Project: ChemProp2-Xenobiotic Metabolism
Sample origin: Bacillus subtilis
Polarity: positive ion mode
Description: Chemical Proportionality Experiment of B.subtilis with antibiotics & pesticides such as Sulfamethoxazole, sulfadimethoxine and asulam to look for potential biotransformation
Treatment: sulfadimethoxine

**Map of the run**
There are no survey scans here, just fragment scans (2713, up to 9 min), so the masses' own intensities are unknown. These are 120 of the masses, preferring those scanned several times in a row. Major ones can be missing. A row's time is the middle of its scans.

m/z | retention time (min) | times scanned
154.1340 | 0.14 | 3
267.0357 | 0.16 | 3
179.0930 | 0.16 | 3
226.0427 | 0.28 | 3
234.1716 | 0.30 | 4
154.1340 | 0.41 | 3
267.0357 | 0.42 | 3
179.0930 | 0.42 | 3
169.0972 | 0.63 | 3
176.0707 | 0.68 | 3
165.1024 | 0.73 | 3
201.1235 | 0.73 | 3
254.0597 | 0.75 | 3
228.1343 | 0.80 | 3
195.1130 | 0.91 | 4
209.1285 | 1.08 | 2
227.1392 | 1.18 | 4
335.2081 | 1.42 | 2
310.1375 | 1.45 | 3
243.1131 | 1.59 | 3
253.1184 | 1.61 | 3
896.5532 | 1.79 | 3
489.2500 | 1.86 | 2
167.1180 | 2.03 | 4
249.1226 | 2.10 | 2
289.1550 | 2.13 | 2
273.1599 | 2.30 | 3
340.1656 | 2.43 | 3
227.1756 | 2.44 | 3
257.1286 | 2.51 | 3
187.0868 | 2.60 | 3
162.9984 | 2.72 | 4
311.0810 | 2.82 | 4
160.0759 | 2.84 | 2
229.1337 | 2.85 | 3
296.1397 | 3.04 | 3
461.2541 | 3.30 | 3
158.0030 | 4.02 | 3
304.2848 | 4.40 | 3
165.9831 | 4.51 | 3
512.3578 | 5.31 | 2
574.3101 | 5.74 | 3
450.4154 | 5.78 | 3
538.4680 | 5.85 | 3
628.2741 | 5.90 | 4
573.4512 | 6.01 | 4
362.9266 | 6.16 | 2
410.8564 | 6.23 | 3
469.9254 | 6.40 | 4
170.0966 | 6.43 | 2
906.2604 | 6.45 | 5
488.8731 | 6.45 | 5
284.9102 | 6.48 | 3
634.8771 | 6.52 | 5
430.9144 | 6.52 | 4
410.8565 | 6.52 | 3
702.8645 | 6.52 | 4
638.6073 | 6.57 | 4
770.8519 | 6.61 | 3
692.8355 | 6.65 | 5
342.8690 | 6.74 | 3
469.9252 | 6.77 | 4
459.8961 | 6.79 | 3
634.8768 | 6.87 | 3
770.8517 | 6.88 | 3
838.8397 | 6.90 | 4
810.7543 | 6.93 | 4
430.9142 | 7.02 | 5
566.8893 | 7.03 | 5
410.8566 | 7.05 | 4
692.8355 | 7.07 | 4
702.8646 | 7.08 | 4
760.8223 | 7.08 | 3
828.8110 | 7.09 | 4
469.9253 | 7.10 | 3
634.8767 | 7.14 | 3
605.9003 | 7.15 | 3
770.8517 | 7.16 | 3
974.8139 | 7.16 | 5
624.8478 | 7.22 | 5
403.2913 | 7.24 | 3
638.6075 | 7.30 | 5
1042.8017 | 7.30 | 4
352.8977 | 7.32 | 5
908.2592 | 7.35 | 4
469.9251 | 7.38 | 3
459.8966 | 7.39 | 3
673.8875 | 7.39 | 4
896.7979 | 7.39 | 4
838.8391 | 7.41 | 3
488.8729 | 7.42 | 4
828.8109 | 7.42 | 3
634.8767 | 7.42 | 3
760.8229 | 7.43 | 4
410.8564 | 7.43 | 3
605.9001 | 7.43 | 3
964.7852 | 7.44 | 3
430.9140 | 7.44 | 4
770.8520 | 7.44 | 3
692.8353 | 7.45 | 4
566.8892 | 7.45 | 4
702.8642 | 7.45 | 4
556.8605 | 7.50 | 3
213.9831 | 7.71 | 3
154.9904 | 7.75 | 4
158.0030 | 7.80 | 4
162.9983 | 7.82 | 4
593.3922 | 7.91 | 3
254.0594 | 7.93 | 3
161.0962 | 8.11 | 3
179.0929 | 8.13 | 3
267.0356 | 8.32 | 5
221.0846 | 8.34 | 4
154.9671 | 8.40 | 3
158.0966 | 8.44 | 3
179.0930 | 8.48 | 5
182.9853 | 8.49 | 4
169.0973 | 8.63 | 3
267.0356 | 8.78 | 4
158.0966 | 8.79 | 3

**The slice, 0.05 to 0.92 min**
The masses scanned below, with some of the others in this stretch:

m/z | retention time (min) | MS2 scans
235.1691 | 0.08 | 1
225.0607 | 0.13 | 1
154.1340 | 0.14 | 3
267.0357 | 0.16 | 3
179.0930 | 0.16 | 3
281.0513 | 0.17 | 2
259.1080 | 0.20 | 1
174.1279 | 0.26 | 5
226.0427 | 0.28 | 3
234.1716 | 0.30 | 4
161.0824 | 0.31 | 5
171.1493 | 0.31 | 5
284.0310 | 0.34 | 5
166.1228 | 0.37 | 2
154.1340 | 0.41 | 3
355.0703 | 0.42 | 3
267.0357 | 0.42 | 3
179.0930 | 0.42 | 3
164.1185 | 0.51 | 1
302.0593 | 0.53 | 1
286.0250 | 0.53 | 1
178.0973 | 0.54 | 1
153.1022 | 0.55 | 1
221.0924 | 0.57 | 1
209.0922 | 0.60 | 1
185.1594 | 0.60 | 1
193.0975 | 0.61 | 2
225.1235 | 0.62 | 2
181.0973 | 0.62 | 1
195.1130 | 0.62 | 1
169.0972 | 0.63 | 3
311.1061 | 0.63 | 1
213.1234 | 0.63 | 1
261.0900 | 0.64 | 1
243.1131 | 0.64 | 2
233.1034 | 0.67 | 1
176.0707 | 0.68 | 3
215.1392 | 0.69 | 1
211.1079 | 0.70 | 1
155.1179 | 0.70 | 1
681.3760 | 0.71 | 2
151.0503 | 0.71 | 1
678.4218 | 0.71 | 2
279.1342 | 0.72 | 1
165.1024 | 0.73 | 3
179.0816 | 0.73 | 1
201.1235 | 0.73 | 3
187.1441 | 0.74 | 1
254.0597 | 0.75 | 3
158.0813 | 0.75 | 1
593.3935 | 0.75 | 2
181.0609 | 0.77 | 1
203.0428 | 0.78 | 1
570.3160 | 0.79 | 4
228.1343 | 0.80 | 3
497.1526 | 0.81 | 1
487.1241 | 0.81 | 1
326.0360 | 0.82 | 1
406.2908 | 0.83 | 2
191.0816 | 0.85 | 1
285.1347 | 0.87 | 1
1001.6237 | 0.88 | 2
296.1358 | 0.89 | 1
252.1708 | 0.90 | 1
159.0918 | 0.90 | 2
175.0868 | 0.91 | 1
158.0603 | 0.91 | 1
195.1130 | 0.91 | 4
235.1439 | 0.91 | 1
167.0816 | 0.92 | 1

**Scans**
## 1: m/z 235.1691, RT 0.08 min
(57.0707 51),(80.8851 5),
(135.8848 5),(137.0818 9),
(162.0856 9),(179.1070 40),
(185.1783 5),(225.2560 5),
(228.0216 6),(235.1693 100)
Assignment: [M+H]+ of C15H22O2; best candidate, uncertain: 3,5-Ditert-butyl-4-hydroxybenzaldehyde, CC(C)(C)c1cc(C=O)cc(C(C)(C)C)c1O. Estimated probability 0.53.
Peak formulas, by exact mass:
- 57.0707 = C4H9+
- 179.1070 = C11H15O2+ (C4H8 lost)
- 235.1693 = C15H23O2+ (precursor)
Chance of each structure for C15H22O2 [M+H]+:
- 3,5-Ditert-butyl-4-hydroxybenzaldehyde, CC(C)(C)c1cc(C=O)cc(C(C)(C)C)c1O: 0.53
- 3,5-Di-tert-butylsalicylaldehyde, CC(C)(C)c1cc(C=O)c(O)c(C(C)(C)C)c1: 0.06
- other: 0.41

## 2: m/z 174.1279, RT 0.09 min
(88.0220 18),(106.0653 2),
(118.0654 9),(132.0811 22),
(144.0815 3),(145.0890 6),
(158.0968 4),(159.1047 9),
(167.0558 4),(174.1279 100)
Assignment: [M+H]+ of C12H15N; best candidate, uncertain: 2,2,4-Trimethyl-1,2-dihydroquinoline, CC1=CC(C)(C)Nc2ccccc21. Estimated probability 0.67.
Peak formulas, by exact mass:
- 106.0653 = C7H8N+ (C5H8 lost)
- 118.0654 = C8H8N+ (C4H8 lost)
- 132.0811 = C9H10N+ (C3H6 lost)
- 144.0815 = C10H10N+ (C2H6 lost)
- 145.0890 = C10H11N+•
- 158.0968 = C11H12N+ (CH4 lost)
- 159.1047 = C11H13N+•
- 174.1279 = C12H16N+ (precursor)
Chance of each structure for C12H15N [M+H]+:
- 2,2,4-Trimethyl-1,2-dihydroquinoline, CC1=CC(C)(C)Nc2ccccc21: 0.67
- other: 0.33

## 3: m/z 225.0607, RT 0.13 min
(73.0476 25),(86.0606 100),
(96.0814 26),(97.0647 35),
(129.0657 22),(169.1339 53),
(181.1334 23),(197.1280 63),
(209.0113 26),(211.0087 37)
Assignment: By mass alone: 129.0657 C5H9N2O2+, 86.0606 C4H8NO+. No formula scored well. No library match.

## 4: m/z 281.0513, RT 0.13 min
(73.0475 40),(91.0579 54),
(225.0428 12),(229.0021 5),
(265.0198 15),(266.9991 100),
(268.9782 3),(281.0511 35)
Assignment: Reads as siloxane background ion. Estimated probability 0.95.

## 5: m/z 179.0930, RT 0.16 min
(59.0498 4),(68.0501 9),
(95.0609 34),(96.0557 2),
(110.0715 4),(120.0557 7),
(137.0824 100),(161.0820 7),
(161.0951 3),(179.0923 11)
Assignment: The ion is C8H11N4O+. Estimated probability 1.00.
Peak formulas, by exact mass:
- 68.0501 = C4H6N+
- 95.0609 = C5H7N2+ (C3H4N2O lost)
- 110.0715 = C5H8N3+ (C3H3NO lost)
- 120.0557 = C6H6N3+ (C2H5NO lost)
- 137.0824 = C6H9N4+ (C2H2O lost)
- 161.0820 = C8H9N4+ (H2O lost)
- 179.0923 = C8H11N4O+ (precursor)

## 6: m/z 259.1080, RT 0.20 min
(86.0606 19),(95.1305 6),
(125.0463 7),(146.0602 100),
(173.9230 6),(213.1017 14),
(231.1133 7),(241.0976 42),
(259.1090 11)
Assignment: The ion is C14H15N2O3+. Estimated probability 1.00.
Peak formulas, by exact mass:
- 86.0606 = C4H8NO+
- 146.0602 = C9H8NO+
- 213.1017 = C13H13N2O+ (CH2O2 lost)
- 231.1133 = C13H15N2O2+ (CO lost)
- 241.0976 = C14H13N2O2+ (H2O lost)
- 259.1090 = C14H15N2O3+ (precursor)
Chance of each structure for C14H14N2O3 [M+H]+:
- O=C1C(=Cc2ccccc2)NC(=O)C2(O)CCCN12: 0.14
- O=C1CCCN1C(=O)Cc1c[nH]c2ccc(O)cc12 (in silico): 0.05
- other: 0.81

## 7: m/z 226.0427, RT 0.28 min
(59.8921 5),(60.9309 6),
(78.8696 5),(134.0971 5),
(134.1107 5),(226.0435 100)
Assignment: Reads as inorganic or metal-containing ion. Estimated probability 0.65.

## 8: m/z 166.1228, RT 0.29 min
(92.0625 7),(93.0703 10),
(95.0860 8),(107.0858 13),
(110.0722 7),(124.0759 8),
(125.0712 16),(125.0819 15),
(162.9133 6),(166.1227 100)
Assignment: The ion is C10H16NO+. Estimated probability 0.95.
Peak formulas, by exact mass:
- 92.0625 = C7H8+•
- 93.0703 = C7H9+ (C3H7NO lost)
- 95.0860 = C7H11+ (C3H5NO lost)
- 107.0858 = C8H11+ (C2H5NO lost)
- 124.0759 = C7H10NO+ (C3H6 lost)
- 166.1227 = C10H16NO+ (precursor)

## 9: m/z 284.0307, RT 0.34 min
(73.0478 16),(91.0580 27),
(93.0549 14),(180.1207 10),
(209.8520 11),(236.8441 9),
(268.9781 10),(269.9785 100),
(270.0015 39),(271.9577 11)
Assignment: Reads as inorganic or metal-containing ion. This scan alone may not settle the call. Estimated probability 0.78.

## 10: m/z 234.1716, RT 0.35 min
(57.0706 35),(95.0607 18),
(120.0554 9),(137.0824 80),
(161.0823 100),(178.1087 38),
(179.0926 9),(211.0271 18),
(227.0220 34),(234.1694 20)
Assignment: Likely formula C12H19N5 ([M+H]+, ion C12H20N5+). Estimated probability 0.75.
Peak formulas, by exact mass:
- 57.0706 = C4H9+
- 95.0607 = C5H7N2+
- 120.0554 = C6H6N3+
- 137.0824 = C6H9N4+ (C6H11N lost)
- 161.0823 = C8H9N4+ (C4H11N lost)
- 178.1087 = C8H12N5+ (C4H8 lost)
- 234.1694 = C12H20N5+ (precursor)

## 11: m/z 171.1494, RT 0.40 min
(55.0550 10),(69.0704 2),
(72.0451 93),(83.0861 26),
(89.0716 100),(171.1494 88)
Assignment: Likely formula C9H18N2O ([M+H]+, ion C9H19N2O+). Estimated probability 0.90.
Peak formulas, by exact mass:
- 55.0550 = C4H7+
- 72.0451 = C3H6NO+ (C6H13N lost)
- 83.0861 = C6H11+ (C3H8N2O lost)
- 89.0716 = C3H9N2O+ (C6H10 lost)
- 171.1494 = C9H19N2O+ (precursor)
Chance of each structure for C9H18N2O [M+H]+:
- 3-Cyclohexyl-1,1-dimethylurea, CN(C)C(=O)NC1CCCCC1: 0.14
- other: 0.86

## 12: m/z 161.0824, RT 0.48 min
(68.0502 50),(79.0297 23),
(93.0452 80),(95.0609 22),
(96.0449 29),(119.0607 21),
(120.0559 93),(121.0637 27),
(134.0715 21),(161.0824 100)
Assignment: The ion is C8H9N4+. Estimated probability 1.00.
Peak formulas, by exact mass:
- 68.0502 = C4H6N+ (C4H3N3 lost)
- 79.0297 = C4H3N2+ (C4H6N2 lost)
- 93.0452 = C5H5N2+ (C3H4N2 lost)
- 95.0609 = C5H7N2+ (C3H2N2 lost)
- 119.0607 = C7H7N2+ (CH2N2 lost)
- 120.0559 = C6H6N3+ (C2H3N lost)
- 121.0637 = C6H7N3+•
- 134.0715 = C7H8N3+ (HCN lost)
- 161.0824 = C8H9N4+ (precursor)

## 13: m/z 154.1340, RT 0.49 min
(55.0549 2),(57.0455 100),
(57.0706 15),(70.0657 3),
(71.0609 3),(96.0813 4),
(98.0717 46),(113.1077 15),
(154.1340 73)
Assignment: Likely formula C8H15N3 ([M+H]+, ion C8H16N3+). Estimated probability 0.91.
Peak formulas, by exact mass:
- 57.0455 = C2H5N2+ (C6H11N lost)
- 57.0706 = C4H9+ (C4H7N3 lost)
- 96.0813 = C6H10N+ (C2H6N2 lost)
- 98.0717 = C4H8N3+ (C4H8 lost)
- 113.1077 = C6H13N2+ (C2H3N lost)
- 154.1340 = C8H16N3+ (precursor)

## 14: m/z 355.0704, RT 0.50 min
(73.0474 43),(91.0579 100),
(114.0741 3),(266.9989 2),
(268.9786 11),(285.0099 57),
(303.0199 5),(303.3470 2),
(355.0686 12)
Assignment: Reads as siloxane background ion. Estimated probability 0.95.

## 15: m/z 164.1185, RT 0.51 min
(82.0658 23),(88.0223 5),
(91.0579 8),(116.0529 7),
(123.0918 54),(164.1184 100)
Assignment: The ion is C9H14N3+. Estimated probability 1.00.
Peak formulas, by exact mass:
- 82.0658 = C5H8N+ (C4H6N2 lost)
- 123.0918 = C7H11N2+ (C2H3N lost)
- 164.1184 = C9H14N3+ (precursor)

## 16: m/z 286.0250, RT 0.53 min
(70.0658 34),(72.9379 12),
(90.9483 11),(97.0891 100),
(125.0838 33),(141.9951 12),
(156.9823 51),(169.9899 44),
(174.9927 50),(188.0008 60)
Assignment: Reads as iron adduct ion (FeC9H14N2O5+). Estimated probability 0.77.

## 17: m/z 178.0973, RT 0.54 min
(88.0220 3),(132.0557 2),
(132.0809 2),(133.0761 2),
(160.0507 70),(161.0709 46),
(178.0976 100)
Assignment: Best ion formula, uncertain: C9H12N3O+.

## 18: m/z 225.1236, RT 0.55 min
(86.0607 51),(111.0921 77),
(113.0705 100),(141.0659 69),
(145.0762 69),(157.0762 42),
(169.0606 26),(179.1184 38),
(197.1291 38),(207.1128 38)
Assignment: The ion is C11H17N2O3+. Estimated probability 0.94.
Peak formulas, by exact mass:
- 86.0607 = C4H8NO+
- 111.0921 = C6H11N2+
- 113.0705 = C5H9N2O+
- 141.0659 = C6H9N2O2+ (C5H8O lost)
- 145.0762 = C9H9N2+
- 157.0762 = C10H9N2+
- 169.0606 = C7H9N2O3+ (C4H8 lost)
- 179.1184 = C10H15N2O+ (CH2O2 lost)
- 197.1291 = C10H17N2O2+ (CO lost)
- 207.1128 = C11H15N2O2+ (H2O lost)

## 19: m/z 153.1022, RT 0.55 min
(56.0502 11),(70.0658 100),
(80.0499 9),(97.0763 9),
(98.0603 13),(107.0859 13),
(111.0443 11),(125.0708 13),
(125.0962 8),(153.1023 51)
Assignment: The ion is C8H13N2O+. Estimated probability 0.98.
Peak formulas, by exact mass:
- 56.0502 = C3H6N+ (C5H7NO lost)
- 70.0658 = C4H8N+ (C4H5NO lost)
- 80.0499 = C5H6N+ (C3H7NO lost)
- 97.0763 = C5H9N2+ (C3H4O lost)
- 98.0603 = C5H8NO+ (C3H5N lost)
- 125.0708 = C6H9N2O+ (C2H4 lost)
- 153.1023 = C8H13N2O+ (precursor)

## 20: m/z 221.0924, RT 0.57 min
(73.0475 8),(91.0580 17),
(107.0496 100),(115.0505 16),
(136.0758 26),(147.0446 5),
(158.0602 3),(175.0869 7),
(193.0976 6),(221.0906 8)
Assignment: [M+H]+ of C11H12N2O3; probably O=C1CNC(=O)C(Cc2ccc(O)cc2)N1 or a near isomer. Estimated probability 0.71. Likely class: Carboxylic acids and derivatives.
Peak formulas, by exact mass:
- 107.0496 = C7H7O+
- 115.0505 = C4H7N2O2+
- 136.0758 = C8H10NO+ (C3H3NO2 lost)
- 147.0446 = C9H7O2+ (C2H6N2O lost)
- 175.0869 = C10H11N2O+ (CH2O2 lost)
- 193.0976 = C10H13N2O2+ (CO lost)
- 221.0906 = C11H13N2O3+ (precursor)

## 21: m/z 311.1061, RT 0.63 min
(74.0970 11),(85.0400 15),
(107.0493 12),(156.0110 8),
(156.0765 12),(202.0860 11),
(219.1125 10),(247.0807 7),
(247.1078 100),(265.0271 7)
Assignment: By mass alone: 107.0493 C7H7O+, 85.0400 C3H5N2O+, 74.0970 C4H12N+. Ranked ion formulas (unconfirmed): C14H19N2O4S+ 0.13. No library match.

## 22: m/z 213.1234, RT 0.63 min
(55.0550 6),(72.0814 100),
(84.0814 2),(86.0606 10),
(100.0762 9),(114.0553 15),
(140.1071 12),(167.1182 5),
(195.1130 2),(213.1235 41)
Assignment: Likely formula C10H16N2O3 ([M+H]+, ion C10H17N2O3+). Estimated probability 0.76. Likely class: Carboxylic acids and derivatives.
Peak formulas, by exact mass:
- 55.0550 = C4H7+
- 72.0814 = C4H10N+
- 86.0606 = C4H8NO+
- 100.0762 = C5H10NO+
- 114.0553 = C5H8NO2+ (C5H9NO lost)
- 140.1071 = C8H14NO+ (C2H3NO2 lost)
- 167.1182 = C9H15N2O+ (CH2O2 lost)
- 213.1235 = C10H17N2O3+ (precursor)
Chance of each structure for C10H16N2O3 [M+H]+:
- CC(C)C1NC(=O)C2C(O)CCN2C1=O: 0.18
- staphyloamide B, CC(C)C1NC(=O)C2(O)CCCN2C1=O: 0.11
- CC(C)C1NC(=O)C2CC(O)CN2C1=O: 0.10
- other: 0.61

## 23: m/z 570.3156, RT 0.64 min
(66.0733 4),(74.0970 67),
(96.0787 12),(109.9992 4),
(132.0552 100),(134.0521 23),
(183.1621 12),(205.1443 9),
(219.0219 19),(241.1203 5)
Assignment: By mass alone: 74.0970 C4H12N+. Ranked ion formulas (unconfirmed): C27H50NNaO8P+ 0.08. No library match.

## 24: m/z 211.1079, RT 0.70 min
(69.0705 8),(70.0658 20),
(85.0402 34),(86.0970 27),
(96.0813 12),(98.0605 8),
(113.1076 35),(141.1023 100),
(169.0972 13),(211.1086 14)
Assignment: The ion is C10H15N2O3+. Estimated probability 0.99. Likely class: Carboxylic acids and derivatives.
Peak formulas, by exact mass:
- 69.0705 = C5H9+
- 70.0658 = C4H8N+
- 85.0402 = C3H5N2O+
- 86.0970 = C5H12N+
- 96.0813 = C6H10N+
- 98.0605 = C5H8NO+
- 113.1076 = C6H13N2+ (C4H2O3 lost)
- 141.1023 = C7H13N2O+ (C3H2O2 lost)
- 169.0972 = C8H13N2O2+ (C2H2O lost)
- 211.1086 = C10H15N2O3+ (precursor)

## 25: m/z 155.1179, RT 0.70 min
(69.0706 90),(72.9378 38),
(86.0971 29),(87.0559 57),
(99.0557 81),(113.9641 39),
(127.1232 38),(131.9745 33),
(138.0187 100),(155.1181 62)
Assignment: Likely formula C8H14N2O ([M+H]+, ion C8H15N2O+). Estimated probability 0.71.
Peak formulas, by exact mass:
- 69.0706 = C5H9+ (C3H6N2O lost)
- 86.0971 = C5H12N+ (C3H3NO lost)
- 87.0559 = C3H7N2O+ (C5H8 lost)
- 99.0557 = C4H7N2O+ (C4H8 lost)
- 127.1232 = C7H15N2+ (CO lost)
- 155.1181 = C8H15N2O+ (precursor)

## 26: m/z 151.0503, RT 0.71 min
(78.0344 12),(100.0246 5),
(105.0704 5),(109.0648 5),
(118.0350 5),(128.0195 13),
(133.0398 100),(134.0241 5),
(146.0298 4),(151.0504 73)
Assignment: Likely formula C7H6N2O2 ([M+H]+, ion C7H7N2O2+). Estimated probability 0.75.
Peak formulas, by exact mass:
- 78.0344 = C5H4N+ (C2H3NO2 lost)
- 133.0398 = C7H5N2O+ (H2O lost)
- 134.0241 = C7H4NO2+ (NH3 lost)
- 151.0504 = C7H7N2O2+ (precursor)

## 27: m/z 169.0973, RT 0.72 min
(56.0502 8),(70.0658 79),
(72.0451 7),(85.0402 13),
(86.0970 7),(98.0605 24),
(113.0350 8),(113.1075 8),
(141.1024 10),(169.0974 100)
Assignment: Likely formula C8H12N2O2 ([M+H]+, ion C8H13N2O2+). Estimated probability 0.86.
Peak formulas, by exact mass:
- 56.0502 = C3H6N+
- 70.0658 = C4H8N+ (C4H5NO2 lost)
- 72.0451 = C3H6NO+ (C5H7NO lost)
- 85.0402 = C3H5N2O+ (C5H8O lost)
- 86.0970 = C5H12N+ (C3HNO2 lost)
- 98.0605 = C5H8NO+ (C3H5NO lost)
- 113.0350 = C4H5N2O2+ (C4H8 lost)
- 113.1075 = C6H13N2+ (C2O2 lost)
- 141.1024 = C7H13N2O+ (CO lost)
- 169.0974 = C8H13N2O2+ (precursor)
Chance of each structure for C8H12N2O2 [M+H]+:
- Cyclo(-Ala-Pro), CC1N=C(O)C2CCCN2C1=O: 0.19
- other: 0.81

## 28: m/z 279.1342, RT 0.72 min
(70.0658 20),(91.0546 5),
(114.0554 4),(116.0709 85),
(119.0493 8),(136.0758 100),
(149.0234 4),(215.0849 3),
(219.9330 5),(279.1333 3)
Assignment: [M+H]+ of tyrosyl-proline (C14H18N2O4); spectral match. C1(C(=O)O)CCCN1C(=O)C(N)Cc1ccc(O)cc1. Compound class: Organic acids and derivatives / Carboxylic acids and derivatives.
Peak formulas, by exact mass:
- 70.0658 = C4H8N+ pyrrolinium (proline/pyrrolidine immonium)
- 91.0546 = C7H7+ benzyl/tropylium
- 114.0554 = C5H8NO2+ (*N1CCCC1C(=O)O)
- 116.0709 = C5H10NO2+ (*N1CCCC1C(=O)O)
- 119.0493 = C8H7O+
- 136.0758 = C8H10NO+ tyrosine immonium
- 279.1333 = C14H19N2O4+ (precursor)

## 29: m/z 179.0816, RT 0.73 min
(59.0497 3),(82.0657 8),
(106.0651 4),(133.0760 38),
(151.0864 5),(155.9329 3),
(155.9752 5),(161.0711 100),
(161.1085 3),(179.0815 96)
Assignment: The ion is C9H11N2O2+. Estimated probability 1.00.
Peak formulas, by exact mass:
- 82.0657 = C5H8N+ (C4H3NO2 lost)
- 133.0760 = C8H9N2+ (CH2O2 lost)
- 151.0864 = C8H11N2O+ (CO lost)
- 161.0711 = C9H9N2O+ (H2O lost)
- 179.0815 = C9H11N2O2+ (precursor)

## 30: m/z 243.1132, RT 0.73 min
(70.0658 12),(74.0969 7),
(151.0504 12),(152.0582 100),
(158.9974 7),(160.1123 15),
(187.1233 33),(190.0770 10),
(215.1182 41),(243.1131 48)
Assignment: The ion is C14H15N2O2+. Estimated probability 1.00.
Peak formulas, by exact mass:
- 70.0658 = C4H8N+
- 151.0504 = C7H7N2O2+ (C7H8 lost)
- 152.0582 = C7H8N2O2+•
- 160.1123 = C11H14N+ (C3HNO2 lost)
- 187.1233 = C12H15N2+ (C2O2 lost)
- 215.1182 = C13H15N2O+ (CO lost)
- 243.1131 = C14H15N2O2+ (precursor)
Chance of each structure for C14H14N2O2 [M+H]+:
- cyclo(6,7-en-Pro-Phe), O=C1NC(Cc2ccccc2)C(=O)N2CCC=C12: 0.35
- other: 0.65

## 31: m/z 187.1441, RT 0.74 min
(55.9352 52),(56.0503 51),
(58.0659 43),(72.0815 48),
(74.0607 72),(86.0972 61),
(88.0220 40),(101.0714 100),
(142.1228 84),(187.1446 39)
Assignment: The ion is C9H19N2O2+. Estimated probability 0.98.
Peak formulas, by exact mass:
- 56.0503 = C3H6N+
- 58.0659 = C3H8N+
- 72.0815 = C4H10N+
- 74.0607 = C3H8NO+
- 86.0972 = C5H12N+
- 101.0714 = C4H9N2O+ (C5H10O lost)
- 142.1228 = C8H16NO+ (CH3NO lost)
- 187.1446 = C9H19N2O2+ (precursor)

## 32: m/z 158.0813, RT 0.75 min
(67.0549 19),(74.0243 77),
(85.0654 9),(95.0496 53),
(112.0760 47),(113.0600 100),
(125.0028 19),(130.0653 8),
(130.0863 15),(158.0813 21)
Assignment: The ion is C7H12NO3+. Estimated probability 0.98.
Peak formulas, by exact mass:
- 67.0549 = C5H7+ (C2H5NO3 lost)
- 74.0243 = C2H4NO2+ (C5H8O lost)
- 85.0654 = C5H9O+ (C2H3NO2 lost)
- 95.0496 = C6H7O+ (CH5NO2 lost)
- 112.0760 = C6H10NO+ (CH2O2 lost)
- 113.0600 = C6H9O2+ (CH3NO lost)
- 130.0863 = C6H12NO2+ (CO lost)
- 158.0813 = C7H12NO3+ (precursor)

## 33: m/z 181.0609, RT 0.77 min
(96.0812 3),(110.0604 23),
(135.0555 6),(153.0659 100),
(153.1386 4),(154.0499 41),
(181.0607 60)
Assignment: The ion is C8H9N2O3+. Estimated probability 0.99.
Peak formulas, by exact mass:
- 110.0604 = C6H8NO+ (C2HNO2 lost)
- 135.0555 = C7H7N2O+ (CH2O2 lost)
- 153.0659 = C7H9N2O2+ (CO lost)
- 154.0499 = C7H8NO3+ (HCN lost)
- 181.0607 = C8H9N2O3+ (precursor)

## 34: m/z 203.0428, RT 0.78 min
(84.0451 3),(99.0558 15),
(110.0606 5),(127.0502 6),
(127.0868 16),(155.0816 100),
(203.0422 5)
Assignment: The ion is C8H8N2NaO3+. This ion alone may not settle the call. Much of the strong signal is not assigned to this ion.

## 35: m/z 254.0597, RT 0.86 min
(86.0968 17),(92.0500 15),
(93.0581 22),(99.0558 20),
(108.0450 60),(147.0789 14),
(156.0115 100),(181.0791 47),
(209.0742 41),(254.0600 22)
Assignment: Likely formula C10H11N3O3S ([M+H]+, ion C10H12N3O3S+). Estimated probability 0.95. Likely class: Benzene and substituted derivatives.
Peak formulas, by exact mass:
- 92.0500 = C6H6N+
- 93.0581 = C6H7N+•
- 99.0558 = C4H7N2O+
- 108.0450 = C6H6NO+
- 147.0789 = C8H9N3+•
- 156.0115 = C6H6NO2S+ (C4H6N2O lost)
- 254.0600 = C10H12N3O3S+ (precursor)

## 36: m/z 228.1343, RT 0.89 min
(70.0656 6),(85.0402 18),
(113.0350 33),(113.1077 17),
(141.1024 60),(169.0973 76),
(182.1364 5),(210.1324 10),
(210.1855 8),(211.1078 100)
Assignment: Likely formula C10H17N3O3 ([M+H]+, ion C10H18N3O3+). Estimated probability 0.88. Likely class: Carboxylic acids and derivatives.
Peak formulas, by exact mass:
- 70.0656 = C4H8N+
- 85.0402 = C3H5N2O+
- 113.0350 = C4H5N2O2+
- 113.1077 = C6H13N2+
- 141.1024 = C7H13N2O+ (C3H5NO2 lost)
- 169.0973 = C8H13N2O2+ (C2H5NO lost)
- 211.1078 = C10H15N2O3+ (NH3 lost)
Chance of each structure for C10H17N3O3 [M+H]+:
- Cordycedipeptide A, CCC(C)C1NC(=O)C(CC(N)=O)NC1=O: 0.39
- CC(C)CC1NC(=O)C(CC(N)=O)NC1=O: 0.20
- other: 0.41

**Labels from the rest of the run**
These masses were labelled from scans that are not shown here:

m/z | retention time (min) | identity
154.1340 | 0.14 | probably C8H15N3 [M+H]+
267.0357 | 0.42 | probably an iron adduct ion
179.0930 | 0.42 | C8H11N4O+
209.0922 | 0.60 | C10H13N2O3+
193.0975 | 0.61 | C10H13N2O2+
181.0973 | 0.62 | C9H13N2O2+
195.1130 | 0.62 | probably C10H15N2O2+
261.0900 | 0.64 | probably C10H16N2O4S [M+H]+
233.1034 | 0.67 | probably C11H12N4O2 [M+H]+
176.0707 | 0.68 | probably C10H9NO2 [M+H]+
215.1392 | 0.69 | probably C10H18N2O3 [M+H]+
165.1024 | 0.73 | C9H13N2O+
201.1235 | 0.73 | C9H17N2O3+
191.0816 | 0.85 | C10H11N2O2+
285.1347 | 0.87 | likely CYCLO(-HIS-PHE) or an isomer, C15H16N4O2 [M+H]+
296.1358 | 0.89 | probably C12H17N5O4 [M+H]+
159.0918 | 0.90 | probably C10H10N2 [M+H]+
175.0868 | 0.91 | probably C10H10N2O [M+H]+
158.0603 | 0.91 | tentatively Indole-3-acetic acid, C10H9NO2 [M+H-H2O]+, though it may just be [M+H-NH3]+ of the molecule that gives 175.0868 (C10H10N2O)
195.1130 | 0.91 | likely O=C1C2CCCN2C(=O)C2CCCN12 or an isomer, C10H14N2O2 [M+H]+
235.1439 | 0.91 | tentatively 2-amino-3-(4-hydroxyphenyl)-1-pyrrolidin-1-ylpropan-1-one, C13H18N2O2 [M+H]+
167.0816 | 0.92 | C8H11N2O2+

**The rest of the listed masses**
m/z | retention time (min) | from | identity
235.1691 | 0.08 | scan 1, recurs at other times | tentatively 3,5-Ditert-butyl-4-hydroxybenzaldehyde, C15H22O2 [M+H]+, usually a lab contaminant (perhaps background, or a peak's tail)
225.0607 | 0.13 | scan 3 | unlabelled
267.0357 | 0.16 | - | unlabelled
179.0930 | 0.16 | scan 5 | C8H11N4O+
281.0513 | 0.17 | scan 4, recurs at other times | probably a siloxane background ion (perhaps background, or a peak's tail)
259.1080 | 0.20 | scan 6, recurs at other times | C14H15N2O3+ (perhaps background, or a peak's tail)
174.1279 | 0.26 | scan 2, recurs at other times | tentatively 2,2,4-Trimethyl-1,2-dihydroquinoline, C12H15N [M+H]+, usually a lab contaminant (perhaps background, or a peak's tail)
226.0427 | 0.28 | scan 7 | probably an inorganic or metal-containing ion
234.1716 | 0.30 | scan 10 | probably C12H19N5 [M+H]+
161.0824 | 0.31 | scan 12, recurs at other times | C8H9N4+ (perhaps background, or a peak's tail)
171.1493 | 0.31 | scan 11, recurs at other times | probably C9H18N2O [M+H]+ (perhaps background, or a peak's tail)
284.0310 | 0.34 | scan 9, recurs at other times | probably an inorganic or metal-containing ion (perhaps background, or a peak's tail)
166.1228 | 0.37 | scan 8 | C10H16NO+
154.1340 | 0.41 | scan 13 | probably C8H15N3 [M+H]+
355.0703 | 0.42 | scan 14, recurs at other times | probably a siloxane background ion (perhaps background, or a peak's tail)
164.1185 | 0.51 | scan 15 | C9H14N3+
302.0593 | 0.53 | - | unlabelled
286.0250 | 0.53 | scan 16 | probably an iron adduct ion
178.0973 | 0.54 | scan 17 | tentatively C9H12N3O+
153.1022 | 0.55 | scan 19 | C8H13N2O+
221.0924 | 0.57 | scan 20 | likely O=C1CNC(=O)C(Cc2ccc(O)cc2)N1 or an isomer, C11H12N2O3 [M+H]+
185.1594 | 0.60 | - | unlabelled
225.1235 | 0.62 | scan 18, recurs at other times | C11H17N2O3+ (perhaps background, or a peak's tail)
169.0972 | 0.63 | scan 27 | probably C8H12N2O2 [M+H]+
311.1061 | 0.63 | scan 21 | unlabelled
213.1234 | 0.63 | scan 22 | probably C10H16N2O3 [M+H]+
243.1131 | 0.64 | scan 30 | C14H15N2O2+
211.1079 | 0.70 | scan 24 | C10H15N2O3+
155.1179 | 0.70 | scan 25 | probably C8H14N2O [M+H]+
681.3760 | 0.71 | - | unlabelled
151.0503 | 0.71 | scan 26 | probably C7H6N2O2 [M+H]+
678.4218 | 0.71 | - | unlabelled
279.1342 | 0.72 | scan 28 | putatively tyrosyl-proline, C14H18N2O4 [M+H]+
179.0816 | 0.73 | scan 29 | C9H11N2O2+
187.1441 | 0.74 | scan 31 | C9H19N2O2+
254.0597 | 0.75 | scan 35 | probably C10H11N3O3S [M+H]+
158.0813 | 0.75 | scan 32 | C7H12NO3+
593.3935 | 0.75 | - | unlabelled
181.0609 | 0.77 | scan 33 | C8H9N2O3+
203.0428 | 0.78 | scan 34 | probably C8H8N2NaO3+ (the spectrum may be mixed)
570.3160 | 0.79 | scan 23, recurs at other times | unlabelled (perhaps background, or a peak's tail)
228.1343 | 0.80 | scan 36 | probably C10H17N3O3 [M+H]+
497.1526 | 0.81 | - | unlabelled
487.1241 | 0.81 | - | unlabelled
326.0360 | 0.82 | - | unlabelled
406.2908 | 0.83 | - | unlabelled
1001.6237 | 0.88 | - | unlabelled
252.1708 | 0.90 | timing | probably [M+NH4]+ of the molecule that gives 235.1439 (C13H18N2O2)

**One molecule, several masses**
- At 0.91 min, 2 masses probably come from one molecule, tentatively 2-amino-3-(4-hydroxyphenyl)-1-pyrrolidin-1-ylpropan-1-one (C13H18N2O2): 235.1439 [M+H]+ and 252.1708 [M+NH4]+.